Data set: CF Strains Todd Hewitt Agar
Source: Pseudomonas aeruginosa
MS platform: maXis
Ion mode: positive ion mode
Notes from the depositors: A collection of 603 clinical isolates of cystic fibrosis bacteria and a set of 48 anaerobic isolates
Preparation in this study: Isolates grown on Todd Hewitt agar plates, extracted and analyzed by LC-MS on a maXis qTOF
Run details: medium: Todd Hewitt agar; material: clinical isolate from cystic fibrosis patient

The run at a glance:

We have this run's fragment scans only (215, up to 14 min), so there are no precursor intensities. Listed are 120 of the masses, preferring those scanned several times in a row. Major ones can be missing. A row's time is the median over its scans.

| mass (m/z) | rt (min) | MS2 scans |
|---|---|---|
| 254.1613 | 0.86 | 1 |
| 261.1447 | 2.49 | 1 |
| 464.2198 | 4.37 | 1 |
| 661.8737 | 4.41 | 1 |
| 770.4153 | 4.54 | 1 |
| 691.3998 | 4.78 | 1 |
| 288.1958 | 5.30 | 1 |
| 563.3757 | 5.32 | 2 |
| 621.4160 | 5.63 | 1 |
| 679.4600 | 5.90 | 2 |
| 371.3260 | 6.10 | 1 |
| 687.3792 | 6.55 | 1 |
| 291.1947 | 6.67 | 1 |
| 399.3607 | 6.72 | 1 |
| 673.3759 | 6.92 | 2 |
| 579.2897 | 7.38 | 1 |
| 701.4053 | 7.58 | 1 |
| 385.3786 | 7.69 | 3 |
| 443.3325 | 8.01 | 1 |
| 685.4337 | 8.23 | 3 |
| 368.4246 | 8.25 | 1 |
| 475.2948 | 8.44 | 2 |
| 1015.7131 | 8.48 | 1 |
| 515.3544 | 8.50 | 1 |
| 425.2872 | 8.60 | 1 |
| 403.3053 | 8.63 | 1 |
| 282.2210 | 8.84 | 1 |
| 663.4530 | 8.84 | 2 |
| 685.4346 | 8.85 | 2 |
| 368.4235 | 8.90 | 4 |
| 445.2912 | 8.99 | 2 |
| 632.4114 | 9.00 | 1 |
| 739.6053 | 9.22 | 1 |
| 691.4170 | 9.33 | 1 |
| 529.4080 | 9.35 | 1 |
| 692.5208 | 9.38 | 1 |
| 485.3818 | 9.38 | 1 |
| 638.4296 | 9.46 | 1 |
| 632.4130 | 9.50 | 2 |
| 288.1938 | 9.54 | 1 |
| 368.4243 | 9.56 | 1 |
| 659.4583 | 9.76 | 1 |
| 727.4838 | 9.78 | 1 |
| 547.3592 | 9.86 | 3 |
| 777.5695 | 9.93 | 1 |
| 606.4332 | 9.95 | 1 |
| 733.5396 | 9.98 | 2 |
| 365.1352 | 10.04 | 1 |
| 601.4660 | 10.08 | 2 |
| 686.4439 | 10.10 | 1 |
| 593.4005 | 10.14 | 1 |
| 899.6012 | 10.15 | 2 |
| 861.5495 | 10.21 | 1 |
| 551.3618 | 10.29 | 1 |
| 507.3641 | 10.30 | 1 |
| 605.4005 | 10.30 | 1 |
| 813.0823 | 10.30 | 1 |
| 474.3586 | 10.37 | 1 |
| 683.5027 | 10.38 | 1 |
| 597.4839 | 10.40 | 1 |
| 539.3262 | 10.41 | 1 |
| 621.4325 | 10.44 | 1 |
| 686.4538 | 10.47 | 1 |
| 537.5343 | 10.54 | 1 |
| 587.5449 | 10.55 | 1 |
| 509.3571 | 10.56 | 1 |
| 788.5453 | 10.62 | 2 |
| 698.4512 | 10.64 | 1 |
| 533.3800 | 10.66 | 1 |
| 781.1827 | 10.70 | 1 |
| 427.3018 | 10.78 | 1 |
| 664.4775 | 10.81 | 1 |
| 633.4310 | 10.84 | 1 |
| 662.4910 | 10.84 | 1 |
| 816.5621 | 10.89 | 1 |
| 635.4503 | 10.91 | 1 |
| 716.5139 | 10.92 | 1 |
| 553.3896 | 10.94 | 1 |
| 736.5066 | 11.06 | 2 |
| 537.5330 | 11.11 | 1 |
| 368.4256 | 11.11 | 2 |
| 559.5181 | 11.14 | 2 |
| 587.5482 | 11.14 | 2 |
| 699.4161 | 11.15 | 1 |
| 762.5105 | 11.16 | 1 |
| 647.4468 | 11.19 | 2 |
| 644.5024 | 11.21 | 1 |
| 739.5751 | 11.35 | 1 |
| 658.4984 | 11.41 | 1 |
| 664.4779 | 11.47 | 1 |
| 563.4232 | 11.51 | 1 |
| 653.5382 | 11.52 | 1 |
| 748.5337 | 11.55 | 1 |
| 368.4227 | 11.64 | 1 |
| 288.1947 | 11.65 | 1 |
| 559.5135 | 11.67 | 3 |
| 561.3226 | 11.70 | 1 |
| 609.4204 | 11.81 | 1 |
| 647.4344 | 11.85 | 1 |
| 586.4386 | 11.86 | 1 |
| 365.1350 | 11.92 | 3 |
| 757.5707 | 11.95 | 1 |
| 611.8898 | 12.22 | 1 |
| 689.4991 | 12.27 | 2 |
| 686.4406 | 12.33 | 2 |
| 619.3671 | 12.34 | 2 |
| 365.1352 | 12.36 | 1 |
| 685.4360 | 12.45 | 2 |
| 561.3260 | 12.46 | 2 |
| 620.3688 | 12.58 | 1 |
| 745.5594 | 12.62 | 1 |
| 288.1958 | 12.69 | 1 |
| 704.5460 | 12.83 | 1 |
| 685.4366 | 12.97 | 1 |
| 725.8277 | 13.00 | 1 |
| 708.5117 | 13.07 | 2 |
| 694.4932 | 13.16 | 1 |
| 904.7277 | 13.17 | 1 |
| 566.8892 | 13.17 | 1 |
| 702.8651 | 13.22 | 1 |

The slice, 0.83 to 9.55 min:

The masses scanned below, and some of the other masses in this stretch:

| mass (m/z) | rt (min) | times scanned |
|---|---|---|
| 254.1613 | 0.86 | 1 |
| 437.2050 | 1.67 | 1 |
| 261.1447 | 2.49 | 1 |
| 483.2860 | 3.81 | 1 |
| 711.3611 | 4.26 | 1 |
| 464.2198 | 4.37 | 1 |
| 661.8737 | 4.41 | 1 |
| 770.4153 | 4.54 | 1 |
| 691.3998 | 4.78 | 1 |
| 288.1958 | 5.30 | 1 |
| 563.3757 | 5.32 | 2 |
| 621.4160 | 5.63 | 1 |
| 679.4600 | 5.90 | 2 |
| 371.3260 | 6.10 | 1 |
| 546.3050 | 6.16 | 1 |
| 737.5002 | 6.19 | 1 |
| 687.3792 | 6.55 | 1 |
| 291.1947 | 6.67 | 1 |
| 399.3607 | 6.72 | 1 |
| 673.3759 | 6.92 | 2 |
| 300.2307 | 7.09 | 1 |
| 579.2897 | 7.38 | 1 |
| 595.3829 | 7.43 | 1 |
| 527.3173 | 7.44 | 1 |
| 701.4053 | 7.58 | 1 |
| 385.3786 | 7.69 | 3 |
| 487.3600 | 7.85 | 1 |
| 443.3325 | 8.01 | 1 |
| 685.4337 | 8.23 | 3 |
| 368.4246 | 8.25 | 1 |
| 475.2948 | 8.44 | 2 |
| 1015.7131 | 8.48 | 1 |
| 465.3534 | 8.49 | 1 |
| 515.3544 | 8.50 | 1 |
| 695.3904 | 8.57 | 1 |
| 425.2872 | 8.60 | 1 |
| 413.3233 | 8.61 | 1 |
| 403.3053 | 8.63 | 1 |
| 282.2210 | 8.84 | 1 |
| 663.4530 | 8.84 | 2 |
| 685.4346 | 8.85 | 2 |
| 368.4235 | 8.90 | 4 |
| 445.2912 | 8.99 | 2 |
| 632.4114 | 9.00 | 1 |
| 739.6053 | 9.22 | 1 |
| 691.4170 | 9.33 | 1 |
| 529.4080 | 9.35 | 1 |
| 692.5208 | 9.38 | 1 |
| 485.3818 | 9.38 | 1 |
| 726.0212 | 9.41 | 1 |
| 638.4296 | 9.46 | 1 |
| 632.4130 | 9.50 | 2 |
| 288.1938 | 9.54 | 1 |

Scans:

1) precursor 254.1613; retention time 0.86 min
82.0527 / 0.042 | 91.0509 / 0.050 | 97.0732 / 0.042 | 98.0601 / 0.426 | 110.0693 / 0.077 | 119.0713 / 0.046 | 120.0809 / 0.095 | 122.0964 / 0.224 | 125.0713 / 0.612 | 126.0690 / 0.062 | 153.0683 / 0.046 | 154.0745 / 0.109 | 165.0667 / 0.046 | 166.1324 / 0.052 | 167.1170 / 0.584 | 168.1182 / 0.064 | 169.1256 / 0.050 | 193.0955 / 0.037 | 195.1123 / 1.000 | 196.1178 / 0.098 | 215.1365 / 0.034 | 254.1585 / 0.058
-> [M+H]+ of C11H19N5O2; a weak lead is Verpacamide A, NC(N)=NCCCC1NC(=O)C2CCCN2C1=O or something close to it. Confidence 0.64. Likely class: Carboxylic acids and derivatives.
Fragment ions: 254.1585 C11H20N5O2+ precursor; 195.1123 C10H15N2O2+; 167.1170 C9H15N2O+; 166.1324 C9H16N3+; 165.0667 C8H9N2O2+; 125.0713 C6H9N2O+; 122.0964 C8H12N+; 120.0809 C8H10N+; 98.0601 C5H8NO+; 91.0509 C2H7N2O2+

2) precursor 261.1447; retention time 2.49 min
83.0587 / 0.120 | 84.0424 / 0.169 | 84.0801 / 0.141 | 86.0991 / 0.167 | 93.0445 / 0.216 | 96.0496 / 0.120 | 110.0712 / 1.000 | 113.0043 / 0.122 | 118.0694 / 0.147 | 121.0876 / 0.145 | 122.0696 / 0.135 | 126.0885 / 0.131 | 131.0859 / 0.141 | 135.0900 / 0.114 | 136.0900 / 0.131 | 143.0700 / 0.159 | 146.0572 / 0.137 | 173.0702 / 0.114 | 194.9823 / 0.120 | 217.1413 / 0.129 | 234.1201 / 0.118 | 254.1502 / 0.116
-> Best ion formula, uncertain: C11H21N2O5+. This spectrum alone may not be enough to confirm it. Confidence 0.57.
Fragment ions: 173.0702 C10H9N2O+; 143.0700 C7H11O3+; 135.0900 C8H11N2+; 131.0859 C10H11+; 93.0445 C5H5N2+; 84.0801 C5H10N+; 83.0587 C4H7N2+
Chance of each structure for C11H20N2O5 [M+H]+: CC(=O)NC(CCCCNC(C)C(=O)O)C(=O)O: 0.07; 2-(6-acetamidohexanoylamino)-3-hydroxypropanoic acid, CC(=O)NCCCCCC(=O)NC(CO)C(=O)O: 0.05; something else: 0.88

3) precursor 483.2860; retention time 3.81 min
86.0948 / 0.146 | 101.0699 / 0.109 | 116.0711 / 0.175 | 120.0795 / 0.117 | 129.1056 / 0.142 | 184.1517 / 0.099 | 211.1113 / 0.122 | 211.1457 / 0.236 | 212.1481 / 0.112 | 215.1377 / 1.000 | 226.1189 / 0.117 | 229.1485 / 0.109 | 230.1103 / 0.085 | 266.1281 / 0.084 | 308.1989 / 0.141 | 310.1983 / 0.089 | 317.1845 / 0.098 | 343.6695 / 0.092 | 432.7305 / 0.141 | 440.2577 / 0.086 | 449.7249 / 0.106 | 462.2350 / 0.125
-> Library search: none. Candidate ion formulas, none certain: C28H39N2O5+, score 0.16. Fragments with one fitting formula: 116.0711 C5H10NO2+, 101.0699 C4H9N2O+, 86.0948 C5H12N+.

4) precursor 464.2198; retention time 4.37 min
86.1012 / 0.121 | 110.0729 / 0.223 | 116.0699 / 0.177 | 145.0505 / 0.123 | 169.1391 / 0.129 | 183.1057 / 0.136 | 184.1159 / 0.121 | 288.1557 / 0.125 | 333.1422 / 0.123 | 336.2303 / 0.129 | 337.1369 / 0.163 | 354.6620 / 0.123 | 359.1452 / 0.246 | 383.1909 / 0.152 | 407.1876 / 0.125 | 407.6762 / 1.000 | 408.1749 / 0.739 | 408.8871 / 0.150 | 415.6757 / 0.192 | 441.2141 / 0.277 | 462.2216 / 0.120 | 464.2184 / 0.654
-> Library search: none. Formula: undetermined. Fragments with one fitting formula: 116.0699 C5H10NO2+.

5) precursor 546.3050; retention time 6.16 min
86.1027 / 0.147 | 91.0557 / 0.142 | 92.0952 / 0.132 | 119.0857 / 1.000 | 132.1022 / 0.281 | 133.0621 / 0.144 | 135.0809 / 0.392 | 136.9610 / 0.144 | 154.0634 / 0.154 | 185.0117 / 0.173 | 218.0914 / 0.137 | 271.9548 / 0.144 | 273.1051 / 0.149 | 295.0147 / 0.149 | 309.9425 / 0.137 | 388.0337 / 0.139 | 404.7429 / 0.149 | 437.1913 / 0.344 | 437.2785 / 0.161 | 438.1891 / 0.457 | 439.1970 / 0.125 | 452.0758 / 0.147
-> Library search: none. Formula: undetermined. Fragments with one fitting formula: 135.0809 C9H11O+, 119.0857 C9H11+.

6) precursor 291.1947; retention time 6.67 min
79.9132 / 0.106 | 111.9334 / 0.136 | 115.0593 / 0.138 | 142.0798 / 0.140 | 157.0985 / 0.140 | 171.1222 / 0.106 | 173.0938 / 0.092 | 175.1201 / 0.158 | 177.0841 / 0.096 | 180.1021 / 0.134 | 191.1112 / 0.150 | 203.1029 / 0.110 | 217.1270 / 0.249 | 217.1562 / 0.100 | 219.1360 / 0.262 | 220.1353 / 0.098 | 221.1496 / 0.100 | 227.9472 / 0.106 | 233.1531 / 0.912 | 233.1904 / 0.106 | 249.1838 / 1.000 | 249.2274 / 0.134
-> Best ion formula, uncertain: C18H27O3+. Confidence 0.83.
Fragment ions: 249.1838 C16H25O2+; 233.1904 C16H25O+; 233.1531 C15H21O2+; 219.1360 C14H19O2+; 217.1562 C15H21O+

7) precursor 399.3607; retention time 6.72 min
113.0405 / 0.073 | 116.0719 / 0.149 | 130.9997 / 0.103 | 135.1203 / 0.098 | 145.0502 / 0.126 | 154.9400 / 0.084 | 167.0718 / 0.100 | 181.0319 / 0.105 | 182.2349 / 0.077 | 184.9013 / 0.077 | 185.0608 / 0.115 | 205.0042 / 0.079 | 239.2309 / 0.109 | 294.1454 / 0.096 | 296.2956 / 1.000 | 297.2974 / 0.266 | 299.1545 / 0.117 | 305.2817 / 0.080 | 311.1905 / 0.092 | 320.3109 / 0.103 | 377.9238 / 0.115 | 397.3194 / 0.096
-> Composition C23H47N2O3+; not identified further. This scan alone may not settle the call.

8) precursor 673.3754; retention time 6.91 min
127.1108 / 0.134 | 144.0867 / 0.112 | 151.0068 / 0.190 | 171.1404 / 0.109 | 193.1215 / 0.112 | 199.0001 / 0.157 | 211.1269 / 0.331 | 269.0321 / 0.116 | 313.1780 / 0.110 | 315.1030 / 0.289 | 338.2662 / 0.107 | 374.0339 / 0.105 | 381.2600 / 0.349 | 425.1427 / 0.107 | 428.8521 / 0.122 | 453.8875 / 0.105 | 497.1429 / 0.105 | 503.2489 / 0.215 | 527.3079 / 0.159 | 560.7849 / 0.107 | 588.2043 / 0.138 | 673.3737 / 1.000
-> Best ion formula, uncertain: C32H58NaO13+. This scan alone may not settle the call.

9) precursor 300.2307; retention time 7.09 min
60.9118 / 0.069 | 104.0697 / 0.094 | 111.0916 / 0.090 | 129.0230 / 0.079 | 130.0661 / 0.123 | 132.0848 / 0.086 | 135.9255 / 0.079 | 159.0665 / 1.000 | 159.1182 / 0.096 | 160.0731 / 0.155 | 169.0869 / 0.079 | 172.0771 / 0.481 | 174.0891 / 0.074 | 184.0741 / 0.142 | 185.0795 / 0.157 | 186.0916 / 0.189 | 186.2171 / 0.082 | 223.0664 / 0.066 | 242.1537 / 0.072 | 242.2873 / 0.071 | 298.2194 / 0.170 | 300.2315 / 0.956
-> Composition C20H30NO+; not identified further. This scan alone may not settle the call.

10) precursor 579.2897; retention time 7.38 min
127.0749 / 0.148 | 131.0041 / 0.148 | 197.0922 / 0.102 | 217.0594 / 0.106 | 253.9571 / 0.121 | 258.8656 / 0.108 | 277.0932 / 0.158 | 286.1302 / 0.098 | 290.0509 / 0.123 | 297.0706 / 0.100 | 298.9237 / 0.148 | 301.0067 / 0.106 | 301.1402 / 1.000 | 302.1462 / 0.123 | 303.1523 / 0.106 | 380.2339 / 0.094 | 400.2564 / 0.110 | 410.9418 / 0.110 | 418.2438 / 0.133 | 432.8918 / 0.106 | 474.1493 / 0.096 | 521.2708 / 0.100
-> Best ion formula, uncertain: C32H44NaO8+. This scan alone may not settle the call. Confidence 0.82.
Fragment ions: 277.0932 C11H17O8+; 197.0922 C12H14NaO+; 127.0749 C7H11O2+

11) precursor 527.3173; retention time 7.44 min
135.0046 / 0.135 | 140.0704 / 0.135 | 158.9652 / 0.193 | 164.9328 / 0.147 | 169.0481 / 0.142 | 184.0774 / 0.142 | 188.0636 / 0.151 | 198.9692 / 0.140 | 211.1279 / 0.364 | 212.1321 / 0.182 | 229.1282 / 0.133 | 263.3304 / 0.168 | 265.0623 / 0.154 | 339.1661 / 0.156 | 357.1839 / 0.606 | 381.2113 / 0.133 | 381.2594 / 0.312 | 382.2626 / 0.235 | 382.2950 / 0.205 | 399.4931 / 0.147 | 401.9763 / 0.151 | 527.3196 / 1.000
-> Composition C26H48NaO9+; not identified further. This scan alone may not settle the call. Much of the strong signal is not assigned to this ion.

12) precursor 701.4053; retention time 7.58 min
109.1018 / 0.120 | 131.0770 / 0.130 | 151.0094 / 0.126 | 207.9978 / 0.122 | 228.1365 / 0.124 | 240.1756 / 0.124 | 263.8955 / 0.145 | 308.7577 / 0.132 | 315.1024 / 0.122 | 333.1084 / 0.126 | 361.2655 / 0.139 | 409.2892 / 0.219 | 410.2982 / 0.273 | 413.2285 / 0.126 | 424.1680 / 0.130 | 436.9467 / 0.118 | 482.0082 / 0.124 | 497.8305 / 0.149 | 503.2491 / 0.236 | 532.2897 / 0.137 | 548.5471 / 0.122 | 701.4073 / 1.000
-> Best ion formula, uncertain: C34H62NaO13+. This scan alone may not settle the call.

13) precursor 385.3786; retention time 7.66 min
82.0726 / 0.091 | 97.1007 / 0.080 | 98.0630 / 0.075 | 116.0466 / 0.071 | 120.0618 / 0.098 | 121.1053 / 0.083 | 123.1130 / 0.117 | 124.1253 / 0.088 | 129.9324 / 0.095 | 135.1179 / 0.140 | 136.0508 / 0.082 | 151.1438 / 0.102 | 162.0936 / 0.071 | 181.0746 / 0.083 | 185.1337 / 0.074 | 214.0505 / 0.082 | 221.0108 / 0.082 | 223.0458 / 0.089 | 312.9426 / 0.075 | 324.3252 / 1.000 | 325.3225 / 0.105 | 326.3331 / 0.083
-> Best ion formula, uncertain: C23H49N2O2+. This scan alone may not settle the call. Confidence 0.71.
Fragment ions: 325.3225 C20H41N2O+; 324.3252 C21H42NO+; 97.1007 C7H13+

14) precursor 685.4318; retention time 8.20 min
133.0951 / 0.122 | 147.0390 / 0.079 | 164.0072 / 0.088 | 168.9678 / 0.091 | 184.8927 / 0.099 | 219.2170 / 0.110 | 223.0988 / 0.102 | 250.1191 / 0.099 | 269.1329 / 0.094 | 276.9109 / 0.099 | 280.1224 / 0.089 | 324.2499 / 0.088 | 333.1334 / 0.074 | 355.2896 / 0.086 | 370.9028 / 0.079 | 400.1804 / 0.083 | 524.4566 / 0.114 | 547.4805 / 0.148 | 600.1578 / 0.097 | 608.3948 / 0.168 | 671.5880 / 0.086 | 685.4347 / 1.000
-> Composition C42H63NaO4P+; not identified further. This ion alone may not settle the call.

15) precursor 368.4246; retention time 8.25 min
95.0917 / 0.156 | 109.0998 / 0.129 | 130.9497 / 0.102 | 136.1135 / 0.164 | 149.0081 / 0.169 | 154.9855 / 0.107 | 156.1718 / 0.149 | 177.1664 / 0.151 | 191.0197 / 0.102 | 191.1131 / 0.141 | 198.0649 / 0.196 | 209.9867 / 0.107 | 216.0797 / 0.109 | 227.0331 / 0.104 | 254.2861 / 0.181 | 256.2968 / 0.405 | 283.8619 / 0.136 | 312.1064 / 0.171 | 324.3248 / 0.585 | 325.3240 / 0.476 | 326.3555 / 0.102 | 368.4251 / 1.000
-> Ion C25H54N+, likely [M]+ of C25H54N; structure open. Much of the strong signal is not assigned to this ion.

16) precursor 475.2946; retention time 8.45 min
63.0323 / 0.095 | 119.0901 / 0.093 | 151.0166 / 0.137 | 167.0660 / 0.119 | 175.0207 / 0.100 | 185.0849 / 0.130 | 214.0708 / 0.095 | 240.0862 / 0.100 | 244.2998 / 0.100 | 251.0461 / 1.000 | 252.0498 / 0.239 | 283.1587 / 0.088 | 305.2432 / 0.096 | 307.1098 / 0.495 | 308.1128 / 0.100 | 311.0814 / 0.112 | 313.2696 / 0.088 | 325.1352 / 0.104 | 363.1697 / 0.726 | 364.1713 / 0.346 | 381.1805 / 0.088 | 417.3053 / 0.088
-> Ion C28H44O4P+, likely [M+H]+ of C28H43O4P; structure open. This scan alone may not settle the call. Confidence 0.72.
Fragment ions: 363.1697 C20H28O4P+; 307.1098 C16H20O4P+; 251.0461 C12H12O4P+
Chance of each structure for C28H43O4P [M+H]+: bis(4-tert-butylphenyl) 2-ethylhexyl phosphate, CCCCC(CC)COP(=O)(Oc1ccc(C(C)(C)C)cc1)Oc1ccc(C(C)(C)C)cc1: 0.15; CC(C)(C)CC(C)(C)c1ccc(OP(=O)(O)Oc2ccc(C(C)(C)CC(C)(C)C)cc2)cc1: 0.14; something else: 0.71

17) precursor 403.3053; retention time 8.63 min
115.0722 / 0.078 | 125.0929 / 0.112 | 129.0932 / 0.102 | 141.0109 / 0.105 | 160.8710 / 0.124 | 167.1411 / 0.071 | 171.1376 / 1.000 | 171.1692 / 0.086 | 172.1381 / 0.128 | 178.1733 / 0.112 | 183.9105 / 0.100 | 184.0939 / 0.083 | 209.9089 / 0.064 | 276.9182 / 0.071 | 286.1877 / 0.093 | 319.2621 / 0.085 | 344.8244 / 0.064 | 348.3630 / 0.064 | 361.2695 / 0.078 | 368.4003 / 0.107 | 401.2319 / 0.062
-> [M+H]+ of C22H42O6; a weak lead is Triethylene glycol bis(2-ethylhexanoate), CCCCC(CC)C(=O)OCCOCCOCCOC(=O)C(CC)CCCC or something close to it. Confidence 0.53.
Fragment ions: 319.2621 C21H35O2+; 171.1376 C10H19O2+; 167.1411 C11H19O+
Chance of each structure for C22H42O6 [M+H]+: Triethylene glycol bis(2-ethylhexanoate), CCCCC(CC)C(=O)OCCOCCOCCOC(=O)C(CC)CCCC: 0.18; something else: 0.82

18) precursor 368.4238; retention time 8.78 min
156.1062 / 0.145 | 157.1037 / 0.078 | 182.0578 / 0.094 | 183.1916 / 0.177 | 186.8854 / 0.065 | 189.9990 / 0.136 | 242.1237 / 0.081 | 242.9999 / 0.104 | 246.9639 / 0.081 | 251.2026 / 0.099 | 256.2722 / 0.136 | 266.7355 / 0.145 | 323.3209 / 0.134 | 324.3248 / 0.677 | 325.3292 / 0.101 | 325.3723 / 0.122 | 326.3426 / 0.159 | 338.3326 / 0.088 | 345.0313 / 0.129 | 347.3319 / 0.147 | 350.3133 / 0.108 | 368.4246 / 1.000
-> Best ion formula, uncertain: C25H54N+. This scan alone may not settle the call. Much of the strong signal is not assigned to this ion.

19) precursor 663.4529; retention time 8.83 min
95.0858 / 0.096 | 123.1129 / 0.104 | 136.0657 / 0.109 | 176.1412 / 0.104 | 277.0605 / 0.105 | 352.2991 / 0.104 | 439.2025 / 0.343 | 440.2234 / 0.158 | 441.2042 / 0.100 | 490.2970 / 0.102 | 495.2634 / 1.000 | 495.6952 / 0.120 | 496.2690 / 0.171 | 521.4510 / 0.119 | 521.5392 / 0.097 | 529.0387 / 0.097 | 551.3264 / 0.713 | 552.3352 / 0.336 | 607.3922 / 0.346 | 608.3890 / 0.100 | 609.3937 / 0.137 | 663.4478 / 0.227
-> Tentatively Tris(2,4-di-tert-butylphenyl)phosphate, CC(C)(C)c1ccc(OP(=O)(Oc2ccc(C(C)(C)C)cc2C(C)(C)C)Oc2ccc(C(C)(C)C)cc2C(C)(C)C)c(C(C)(C)C)c1 (C42H63O4P, [M+H]+). Confidence 0.52. Likely class: Organic phosphoric acids and derivatives.
Fragment ions: 663.4478 C42H64O4P+ precursor; 607.3922 C38H56O4P+; 551.3264 C34H48O4P+; 495.2634 C30H40O4P+; 439.2025 C26H32O4P+; 277.0605 C14H14O4P+; 95.0858 C7H11+
Chance of each structure for C42H63O4P [M+H]+: Tris(2,4-di-tert-butylphenyl)phosphate, CC(C)(C)c1ccc(OP(=O)(Oc2ccc(C(C)(C)C)cc2C(C)(C)C)Oc2ccc(C(C)(C)C)cc2C(C)(C)C)c(C(C)(C)C)c1: 0.52; tris(2,6-ditert-butylphenyl) phosphate, CC(C)(C)c1cccc(C(C)(C)C)c1OP(=O)(Oc1c(C(C)(C)C)cccc1C(C)(C)C)Oc1c(C(C)(C)C)cccc1C(C)(C)C: 0.06; tris(2,5-ditert-butylphenyl) phosphate, CC(C)(C)c1ccc(C(C)(C)C)c(OP(=O)(Oc2cc(C(C)(C)C)ccc2C(C)(C)C)Oc2cc(C(C)(C)C)ccc2C(C)(C)C)c1: 0.04; something else: 0.38

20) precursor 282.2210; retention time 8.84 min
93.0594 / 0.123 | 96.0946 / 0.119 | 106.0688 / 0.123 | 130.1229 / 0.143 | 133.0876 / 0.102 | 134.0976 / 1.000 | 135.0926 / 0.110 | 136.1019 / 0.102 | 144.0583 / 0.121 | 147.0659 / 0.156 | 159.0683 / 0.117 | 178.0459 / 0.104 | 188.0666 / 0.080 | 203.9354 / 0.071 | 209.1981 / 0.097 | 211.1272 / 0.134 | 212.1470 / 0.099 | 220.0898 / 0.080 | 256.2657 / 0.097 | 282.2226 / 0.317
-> Best ion formula, uncertain: C20H28N+.

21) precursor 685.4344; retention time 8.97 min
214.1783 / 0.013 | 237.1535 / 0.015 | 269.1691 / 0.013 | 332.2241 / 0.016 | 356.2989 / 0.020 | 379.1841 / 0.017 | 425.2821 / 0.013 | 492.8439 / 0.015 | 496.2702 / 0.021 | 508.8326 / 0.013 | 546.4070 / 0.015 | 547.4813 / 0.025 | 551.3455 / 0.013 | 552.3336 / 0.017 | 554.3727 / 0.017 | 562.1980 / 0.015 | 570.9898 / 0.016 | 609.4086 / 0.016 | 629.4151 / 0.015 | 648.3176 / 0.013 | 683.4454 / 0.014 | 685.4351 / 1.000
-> Elutes with scan 19, and together they fit one molecule, C42H63O4P, as [M+H]+ there and [M+Na]+ here. The ion is then C42H63NaO4P+.

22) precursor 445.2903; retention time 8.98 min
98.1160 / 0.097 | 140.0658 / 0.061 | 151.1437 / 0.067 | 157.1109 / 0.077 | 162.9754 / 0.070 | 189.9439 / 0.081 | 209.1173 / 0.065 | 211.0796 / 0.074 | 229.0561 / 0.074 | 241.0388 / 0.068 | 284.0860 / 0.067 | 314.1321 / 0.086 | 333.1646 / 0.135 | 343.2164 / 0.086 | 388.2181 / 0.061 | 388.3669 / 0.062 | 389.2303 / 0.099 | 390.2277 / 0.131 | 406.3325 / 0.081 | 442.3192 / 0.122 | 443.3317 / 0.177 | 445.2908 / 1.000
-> Best ion formula, uncertain: C25H42NaO5+. This ion alone may not settle the call.

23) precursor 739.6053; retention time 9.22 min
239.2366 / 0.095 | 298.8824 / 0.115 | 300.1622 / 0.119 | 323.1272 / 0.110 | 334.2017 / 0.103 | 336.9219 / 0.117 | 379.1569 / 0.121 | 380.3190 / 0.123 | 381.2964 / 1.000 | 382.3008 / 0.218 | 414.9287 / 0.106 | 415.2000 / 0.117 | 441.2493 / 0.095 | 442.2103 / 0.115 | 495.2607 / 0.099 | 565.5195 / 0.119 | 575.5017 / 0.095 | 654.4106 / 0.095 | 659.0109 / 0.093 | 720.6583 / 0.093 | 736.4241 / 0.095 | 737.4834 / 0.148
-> Composition C42H84NaO8+; not identified further. This scan alone may not settle the call.

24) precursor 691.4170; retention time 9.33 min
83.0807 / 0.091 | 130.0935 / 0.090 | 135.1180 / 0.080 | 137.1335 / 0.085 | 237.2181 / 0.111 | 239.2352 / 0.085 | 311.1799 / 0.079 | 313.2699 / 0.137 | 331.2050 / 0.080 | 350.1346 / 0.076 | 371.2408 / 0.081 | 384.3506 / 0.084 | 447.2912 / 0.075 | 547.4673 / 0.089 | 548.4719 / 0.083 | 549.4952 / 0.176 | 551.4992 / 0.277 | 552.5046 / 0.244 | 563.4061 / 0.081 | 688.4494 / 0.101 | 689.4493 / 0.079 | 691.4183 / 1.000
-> Best ion formula, uncertain: C40H60NaO8+. This ion alone may not settle the call.

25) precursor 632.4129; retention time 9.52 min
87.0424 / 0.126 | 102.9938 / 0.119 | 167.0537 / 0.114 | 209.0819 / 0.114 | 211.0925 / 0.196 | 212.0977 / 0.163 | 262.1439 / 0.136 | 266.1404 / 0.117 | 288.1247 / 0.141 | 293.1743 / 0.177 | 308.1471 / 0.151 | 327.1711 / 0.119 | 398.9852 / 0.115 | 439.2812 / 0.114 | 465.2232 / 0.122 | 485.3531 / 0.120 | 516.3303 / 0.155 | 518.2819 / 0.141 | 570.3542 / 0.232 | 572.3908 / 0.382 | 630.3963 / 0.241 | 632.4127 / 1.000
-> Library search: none. Formula: undetermined. Neutral losses: C2H4O2 to 572.3908. Fragments with one fitting formula: 87.0424 C4H7O2+.

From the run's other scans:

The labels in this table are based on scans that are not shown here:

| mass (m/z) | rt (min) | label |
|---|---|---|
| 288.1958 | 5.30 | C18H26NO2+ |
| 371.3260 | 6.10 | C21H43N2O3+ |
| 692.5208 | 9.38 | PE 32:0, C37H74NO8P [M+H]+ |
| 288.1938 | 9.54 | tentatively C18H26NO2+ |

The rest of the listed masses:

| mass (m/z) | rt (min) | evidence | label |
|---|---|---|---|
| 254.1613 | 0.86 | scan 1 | tentatively Verpacamide A or an isomer, C11H19N5O2 [M+H]+ |
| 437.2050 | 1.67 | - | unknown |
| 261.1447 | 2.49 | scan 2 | tentatively C11H21N2O5+ |
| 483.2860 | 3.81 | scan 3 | unknown |
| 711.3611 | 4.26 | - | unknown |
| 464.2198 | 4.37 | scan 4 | unknown |
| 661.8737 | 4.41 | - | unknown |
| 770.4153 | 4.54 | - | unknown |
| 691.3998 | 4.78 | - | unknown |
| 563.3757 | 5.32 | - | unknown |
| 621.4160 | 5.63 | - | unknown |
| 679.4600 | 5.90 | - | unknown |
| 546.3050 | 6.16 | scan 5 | unknown |
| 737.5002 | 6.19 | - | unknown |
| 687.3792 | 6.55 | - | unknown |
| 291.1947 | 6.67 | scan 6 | tentatively C18H27O3+ |
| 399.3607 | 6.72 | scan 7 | probably C23H47N2O3+ |
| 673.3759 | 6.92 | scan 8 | tentatively C32H58NaO13+ |
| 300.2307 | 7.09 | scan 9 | probably C20H30NO+ |
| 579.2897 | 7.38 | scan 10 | tentatively C32H44NaO8+ |
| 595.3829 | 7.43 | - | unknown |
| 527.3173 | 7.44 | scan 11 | probably C26H48NaO9+ (the spectrum may be mixed) |
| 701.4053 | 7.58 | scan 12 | tentatively C34H62NaO13+ |
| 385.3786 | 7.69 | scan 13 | tentatively C23H49N2O2+ |
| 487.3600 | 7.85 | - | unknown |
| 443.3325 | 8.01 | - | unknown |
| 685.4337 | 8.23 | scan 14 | probably C42H63NaO4P+ |
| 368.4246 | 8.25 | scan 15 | probably C25H54N [M]+ (the spectrum may be mixed) |
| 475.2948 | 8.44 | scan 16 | probably C28H43O4P [M+H]+ |
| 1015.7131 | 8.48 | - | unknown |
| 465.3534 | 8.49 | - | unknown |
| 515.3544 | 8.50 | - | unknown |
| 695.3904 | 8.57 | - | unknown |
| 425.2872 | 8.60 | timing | probably [M+Na]+ of the molecule that gives 403.3053 (tentatively Triethylene glycol bis(2-ethylhexanoate) or an isomer), usually a lab contaminant |
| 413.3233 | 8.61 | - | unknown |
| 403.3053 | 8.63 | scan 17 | tentatively Triethylene glycol bis(2-ethylhexanoate) or an isomer, C22H42O6 [M+H]+, usually a lab contaminant |
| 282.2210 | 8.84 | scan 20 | tentatively C20H28N+ |
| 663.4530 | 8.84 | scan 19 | tentatively Tris(2,4-di-tert-butylphenyl)phosphate, C42H63O4P [M+H]+, usually a lab contaminant |
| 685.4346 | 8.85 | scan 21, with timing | probably [M+Na]+ of the molecule that gives 663.4530 (tentatively Tris(2,4-di-tert-butylphenyl)phosphate), usually a lab contaminant |
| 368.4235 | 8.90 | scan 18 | tentatively C25H54N+ (the spectrum may be mixed) |
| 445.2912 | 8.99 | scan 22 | tentatively C25H42NaO5+ |
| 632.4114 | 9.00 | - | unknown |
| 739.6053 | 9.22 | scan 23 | probably C42H84NaO8+ |
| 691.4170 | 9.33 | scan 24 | tentatively C40H60NaO8+ |
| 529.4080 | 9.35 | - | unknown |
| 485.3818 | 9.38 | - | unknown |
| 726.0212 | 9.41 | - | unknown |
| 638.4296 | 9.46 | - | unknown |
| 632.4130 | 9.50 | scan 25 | unknown |

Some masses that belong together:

- At 8.63 min, 2 masses probably come from one molecule, tentatively Triethylene glycol bis(2-ethylhexanoate) or an isomer (C22H42O6), usually a lab contaminant: 403.3053 [M+H]+ and 425.2872 [M+Na]+.
- At 8.84 min, 2 masses probably come from one molecule, tentatively Tris(2,4-di-tert-butylphenyl)phosphate (C42H63O4P), usually a lab contaminant: 663.4530 [M+H]+ and 685.4346 [M+Na]+.